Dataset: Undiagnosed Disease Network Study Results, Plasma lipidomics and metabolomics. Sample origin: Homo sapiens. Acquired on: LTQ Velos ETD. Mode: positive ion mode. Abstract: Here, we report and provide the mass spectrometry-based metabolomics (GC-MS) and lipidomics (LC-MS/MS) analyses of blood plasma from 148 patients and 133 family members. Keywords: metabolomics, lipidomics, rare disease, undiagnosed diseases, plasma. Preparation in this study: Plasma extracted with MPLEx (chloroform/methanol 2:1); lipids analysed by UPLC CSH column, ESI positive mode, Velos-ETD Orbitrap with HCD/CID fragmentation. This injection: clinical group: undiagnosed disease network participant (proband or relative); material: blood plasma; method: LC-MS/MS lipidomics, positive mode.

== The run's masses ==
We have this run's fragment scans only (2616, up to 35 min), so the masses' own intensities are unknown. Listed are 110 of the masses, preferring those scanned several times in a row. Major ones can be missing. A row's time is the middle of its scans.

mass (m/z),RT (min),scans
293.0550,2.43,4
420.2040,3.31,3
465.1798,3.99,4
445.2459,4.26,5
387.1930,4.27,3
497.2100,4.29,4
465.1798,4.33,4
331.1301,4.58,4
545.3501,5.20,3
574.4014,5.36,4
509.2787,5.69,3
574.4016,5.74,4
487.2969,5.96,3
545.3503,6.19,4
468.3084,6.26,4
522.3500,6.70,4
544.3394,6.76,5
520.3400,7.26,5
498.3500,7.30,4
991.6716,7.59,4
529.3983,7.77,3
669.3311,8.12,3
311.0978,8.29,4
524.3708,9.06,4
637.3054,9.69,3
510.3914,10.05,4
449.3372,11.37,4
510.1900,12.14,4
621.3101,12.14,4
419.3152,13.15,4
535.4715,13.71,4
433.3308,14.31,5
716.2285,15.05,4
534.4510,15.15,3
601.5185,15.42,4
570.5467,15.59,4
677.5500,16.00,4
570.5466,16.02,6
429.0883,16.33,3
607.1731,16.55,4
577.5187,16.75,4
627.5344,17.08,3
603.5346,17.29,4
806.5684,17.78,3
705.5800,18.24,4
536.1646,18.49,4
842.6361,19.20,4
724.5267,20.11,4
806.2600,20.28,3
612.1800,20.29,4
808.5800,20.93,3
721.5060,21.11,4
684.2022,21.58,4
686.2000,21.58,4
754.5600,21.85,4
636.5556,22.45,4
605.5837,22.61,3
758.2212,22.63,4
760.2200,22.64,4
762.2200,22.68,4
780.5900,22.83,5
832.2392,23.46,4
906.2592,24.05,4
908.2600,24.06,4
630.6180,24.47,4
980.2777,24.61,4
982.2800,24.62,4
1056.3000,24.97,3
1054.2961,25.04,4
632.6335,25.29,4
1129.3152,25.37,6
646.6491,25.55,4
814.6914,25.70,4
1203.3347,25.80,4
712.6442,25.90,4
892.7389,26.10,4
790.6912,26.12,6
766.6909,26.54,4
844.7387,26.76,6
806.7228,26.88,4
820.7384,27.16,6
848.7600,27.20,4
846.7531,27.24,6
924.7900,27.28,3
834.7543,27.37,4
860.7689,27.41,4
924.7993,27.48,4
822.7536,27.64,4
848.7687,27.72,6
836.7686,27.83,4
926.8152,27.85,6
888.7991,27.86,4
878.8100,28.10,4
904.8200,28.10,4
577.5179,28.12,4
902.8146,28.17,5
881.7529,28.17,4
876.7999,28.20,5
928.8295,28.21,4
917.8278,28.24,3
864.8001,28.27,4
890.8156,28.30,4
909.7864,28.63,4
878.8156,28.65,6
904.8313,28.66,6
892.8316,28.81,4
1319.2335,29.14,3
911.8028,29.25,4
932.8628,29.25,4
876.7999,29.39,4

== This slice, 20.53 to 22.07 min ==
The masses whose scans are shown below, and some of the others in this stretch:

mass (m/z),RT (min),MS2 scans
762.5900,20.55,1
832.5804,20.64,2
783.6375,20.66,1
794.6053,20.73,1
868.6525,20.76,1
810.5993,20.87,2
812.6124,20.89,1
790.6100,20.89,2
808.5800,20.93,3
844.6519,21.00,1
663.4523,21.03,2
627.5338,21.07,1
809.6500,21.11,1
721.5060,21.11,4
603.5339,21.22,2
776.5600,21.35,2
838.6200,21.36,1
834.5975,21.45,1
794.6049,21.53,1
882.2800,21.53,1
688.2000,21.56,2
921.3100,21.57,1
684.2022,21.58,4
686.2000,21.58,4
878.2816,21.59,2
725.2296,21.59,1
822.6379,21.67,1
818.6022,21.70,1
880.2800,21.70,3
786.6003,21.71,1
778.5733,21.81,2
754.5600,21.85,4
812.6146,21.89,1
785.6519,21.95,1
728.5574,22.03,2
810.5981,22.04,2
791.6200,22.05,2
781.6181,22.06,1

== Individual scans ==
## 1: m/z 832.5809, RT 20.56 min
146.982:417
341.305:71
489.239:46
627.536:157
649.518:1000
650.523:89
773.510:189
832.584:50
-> Tentatively the lipid PC 38:4 (C46H84NO8P, [M+Na]+).
Assigned peaks:
832.584 = precursor
773.510 = C43H75NaO8P+ (loss of C3H9N)
627.536 = C41H71O4+
489.239 = C25H39NaO6P+
341.305 = C21H41O3+
146.982 = C2H5NaO4P+

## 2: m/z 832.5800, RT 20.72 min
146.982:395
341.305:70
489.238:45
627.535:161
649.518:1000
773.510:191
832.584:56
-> Tentatively the lipid PC 38:4 (C46H84NO8P, [M+Na]+).
Assigned peaks:
832.584 = precursor
773.510 = C43H75NaO8P+ (loss of C3H9N)
627.535 = C41H71O4+
489.238 = C25H39NaO6P+
341.305 = C21H41O3+
146.982 = C2H5NaO4P+

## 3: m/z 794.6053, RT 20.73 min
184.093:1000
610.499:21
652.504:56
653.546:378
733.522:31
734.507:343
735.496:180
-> Best ion formula, uncertain: C46H85NO7P+.

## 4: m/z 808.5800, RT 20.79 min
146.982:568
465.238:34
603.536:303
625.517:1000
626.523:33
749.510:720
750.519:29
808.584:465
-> Composition C44H84NNaO8P+; not identified further. Class: Glycerophospholipids.
Assigned peaks:
808.584 = precursor
749.510 = C41H75NaO8P+ (loss of C3H9N)
603.536 = C39H71O4+
146.982 = C2H5NaO4P+

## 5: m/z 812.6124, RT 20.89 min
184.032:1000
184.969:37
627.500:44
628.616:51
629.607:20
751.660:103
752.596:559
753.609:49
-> Likely formula C46H86NO8P ([M+H]+, ion C46H87NO8P+). A better scan would help confirm this.
Assigned peaks:
752.596 = C44H83NO6P+ (loss of C2H4O2)

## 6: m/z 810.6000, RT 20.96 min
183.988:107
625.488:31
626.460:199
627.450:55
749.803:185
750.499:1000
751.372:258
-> Best ion formula, uncertain: C46H85NO8P+. A better scan would help confirm this. Some main peaks are unassigned, so the spectrum may be mixed.

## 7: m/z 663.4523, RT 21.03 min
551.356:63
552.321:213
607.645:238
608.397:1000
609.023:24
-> Composition C42H64O4P+; not identified further. A better scan would help confirm this.

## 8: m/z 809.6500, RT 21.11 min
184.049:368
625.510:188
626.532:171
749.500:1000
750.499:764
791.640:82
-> Best ion formula, uncertain: C47H90N2O6P+. A better scan would help confirm this. Some main peaks are unassigned, so the spectrum may be mixed.

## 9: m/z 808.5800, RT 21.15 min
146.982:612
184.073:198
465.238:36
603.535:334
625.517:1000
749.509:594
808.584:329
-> Best ion formula, uncertain: C44H84NNaO8P+.
Assigned peaks:
808.584 = precursor
749.509 = C41H75NaO8P+ (loss of C3H9N)
603.535 = C39H71O4+
146.982 = C2H5NaO4P+

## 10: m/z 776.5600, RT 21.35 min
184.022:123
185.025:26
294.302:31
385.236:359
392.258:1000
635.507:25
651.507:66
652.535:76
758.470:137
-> Composition C45H79NO7P+; not identified further. Class: Glycerophospholipids. A better scan would help confirm this.
Assigned peaks:
392.258 = C26H34NO2+

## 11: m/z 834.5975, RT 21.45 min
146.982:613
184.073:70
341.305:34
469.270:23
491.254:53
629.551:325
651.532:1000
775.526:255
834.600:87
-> Best ion formula, uncertain: C46H86NNaO8P+.
Assigned peaks:
834.600 = precursor
775.526 = C43H77NaO8P+ (loss of C3H9N)
629.551 = C41H73O4+
491.254 = C25H41NaO6P+
146.982 = C2H5NaO4P+

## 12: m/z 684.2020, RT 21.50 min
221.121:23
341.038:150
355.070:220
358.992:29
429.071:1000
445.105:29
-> Likely siloxane background ion. A better scan would help confirm this.

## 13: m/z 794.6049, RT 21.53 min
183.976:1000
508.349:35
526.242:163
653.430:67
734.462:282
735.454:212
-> Best ion formula, uncertain: C46H85NO7P+. Class: Glycerophospholipids. A better scan would help confirm this.

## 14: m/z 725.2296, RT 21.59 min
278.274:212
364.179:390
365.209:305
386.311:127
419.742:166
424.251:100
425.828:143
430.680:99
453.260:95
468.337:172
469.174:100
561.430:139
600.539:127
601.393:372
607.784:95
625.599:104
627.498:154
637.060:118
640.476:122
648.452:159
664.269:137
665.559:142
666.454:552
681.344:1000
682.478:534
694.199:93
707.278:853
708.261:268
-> Best ion formula, uncertain: C33H41O18+. A better scan would help confirm this. Some main peaks are unassigned, so the spectrum may be mixed.

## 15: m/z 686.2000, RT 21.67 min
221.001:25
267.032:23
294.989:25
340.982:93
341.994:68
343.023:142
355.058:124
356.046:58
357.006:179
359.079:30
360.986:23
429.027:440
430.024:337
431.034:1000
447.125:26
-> Likely siloxane background ion. A better scan would help confirm this.

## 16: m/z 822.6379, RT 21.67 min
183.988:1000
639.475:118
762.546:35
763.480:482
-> Best ion formula, uncertain: C48H89NO7P+. A better scan would help confirm this.

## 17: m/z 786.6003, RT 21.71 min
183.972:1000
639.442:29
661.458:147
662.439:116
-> Best ion formula, uncertain: C44H85NO8P+. A better scan would help confirm this. Some main peaks are unassigned, so the spectrum may be mixed.

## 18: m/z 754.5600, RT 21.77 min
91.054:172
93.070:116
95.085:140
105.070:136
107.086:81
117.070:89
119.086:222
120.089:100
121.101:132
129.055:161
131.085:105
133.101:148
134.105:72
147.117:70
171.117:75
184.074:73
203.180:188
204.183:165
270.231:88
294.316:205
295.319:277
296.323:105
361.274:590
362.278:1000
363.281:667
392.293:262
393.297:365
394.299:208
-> Small ions: 171.117 C13H15+, 147.117 C11H15+, 133.101 C10H13+, 131.085 C10H11+, 129.055 C6H9O3+, 121.101 C9H13+, 119.086 C9H11+, 117.070 C9H9+, 107.086 C8H11+, 105.070 C8H9+, 95.085 C7H11+, 93.070 C7H9+, 91.054 C7H7+.

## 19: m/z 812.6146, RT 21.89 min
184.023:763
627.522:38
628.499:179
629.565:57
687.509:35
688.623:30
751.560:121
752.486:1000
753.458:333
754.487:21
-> Best ion formula, uncertain: C46H87NO8P+. A better scan would help confirm this. Some main peaks are unassigned, so the spectrum may be mixed.

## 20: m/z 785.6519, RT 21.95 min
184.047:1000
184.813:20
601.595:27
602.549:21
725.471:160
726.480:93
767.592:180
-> Best ion formula, uncertain: C45H90N2O6P+.

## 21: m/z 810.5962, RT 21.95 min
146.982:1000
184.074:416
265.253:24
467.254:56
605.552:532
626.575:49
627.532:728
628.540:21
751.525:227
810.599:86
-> Composition C44H86NNaO8P+; not identified further. A better scan would help confirm this.
Assigned peaks:
810.599 = precursor
751.525 = C41H77NaO8P+ (loss of C3H9N)
605.552 = C39H73O4+
467.254 = C23H41NaO6P+
146.982 = C2H5NaO4P+

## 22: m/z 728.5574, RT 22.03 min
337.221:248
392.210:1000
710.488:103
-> Probably PE 36:1, C41H80NO8P, as [M+H-H2O]+. A better scan would help confirm this.
Assigned peaks:
392.210 = C22H33O4P+•

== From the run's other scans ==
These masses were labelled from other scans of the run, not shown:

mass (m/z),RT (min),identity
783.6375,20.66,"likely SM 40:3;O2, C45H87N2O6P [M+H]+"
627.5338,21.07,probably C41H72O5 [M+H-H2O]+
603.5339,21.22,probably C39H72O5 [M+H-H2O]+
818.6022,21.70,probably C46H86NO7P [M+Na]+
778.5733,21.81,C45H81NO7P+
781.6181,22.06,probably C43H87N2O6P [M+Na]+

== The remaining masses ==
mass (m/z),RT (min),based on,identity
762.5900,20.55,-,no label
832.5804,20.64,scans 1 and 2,"tentatively PC 38:4, C46H84NO8P [M+Na]+"
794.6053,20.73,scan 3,tentatively C46H85NO7P+
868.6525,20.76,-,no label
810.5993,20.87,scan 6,tentatively C46H85NO8P+ (the spectrum may be mixed)
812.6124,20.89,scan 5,probably C46H86NO8P [M+H]+
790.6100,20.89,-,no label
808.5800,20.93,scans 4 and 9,C44H84NNaO8P+
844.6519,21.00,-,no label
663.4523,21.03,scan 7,probably C42H64O4P+
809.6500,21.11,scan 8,tentatively C47H90N2O6P+ (the spectrum may be mixed)
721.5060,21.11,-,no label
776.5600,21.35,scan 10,probably C45H79NO7P+
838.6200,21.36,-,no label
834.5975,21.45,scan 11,tentatively C46H86NNaO8P+
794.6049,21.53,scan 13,tentatively C46H85NO7P+
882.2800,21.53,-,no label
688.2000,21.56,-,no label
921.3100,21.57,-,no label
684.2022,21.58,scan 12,probably a siloxane background ion
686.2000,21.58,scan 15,probably a siloxane background ion
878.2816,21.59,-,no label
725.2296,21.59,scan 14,tentatively C33H41O18+ (the spectrum may be mixed)
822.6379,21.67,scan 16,tentatively C48H89NO7P+
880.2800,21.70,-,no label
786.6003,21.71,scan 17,tentatively C44H85NO8P+ (the spectrum may be mixed)
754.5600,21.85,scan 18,no label
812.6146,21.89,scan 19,tentatively C46H87NO8P+ (the spectrum may be mixed)
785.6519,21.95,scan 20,tentatively C45H90N2O6P+
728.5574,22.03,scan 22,"likely PE 36:1, C41H80NO8P [M+H-H2O]+"
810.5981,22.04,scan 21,probably C44H86NNaO8P+
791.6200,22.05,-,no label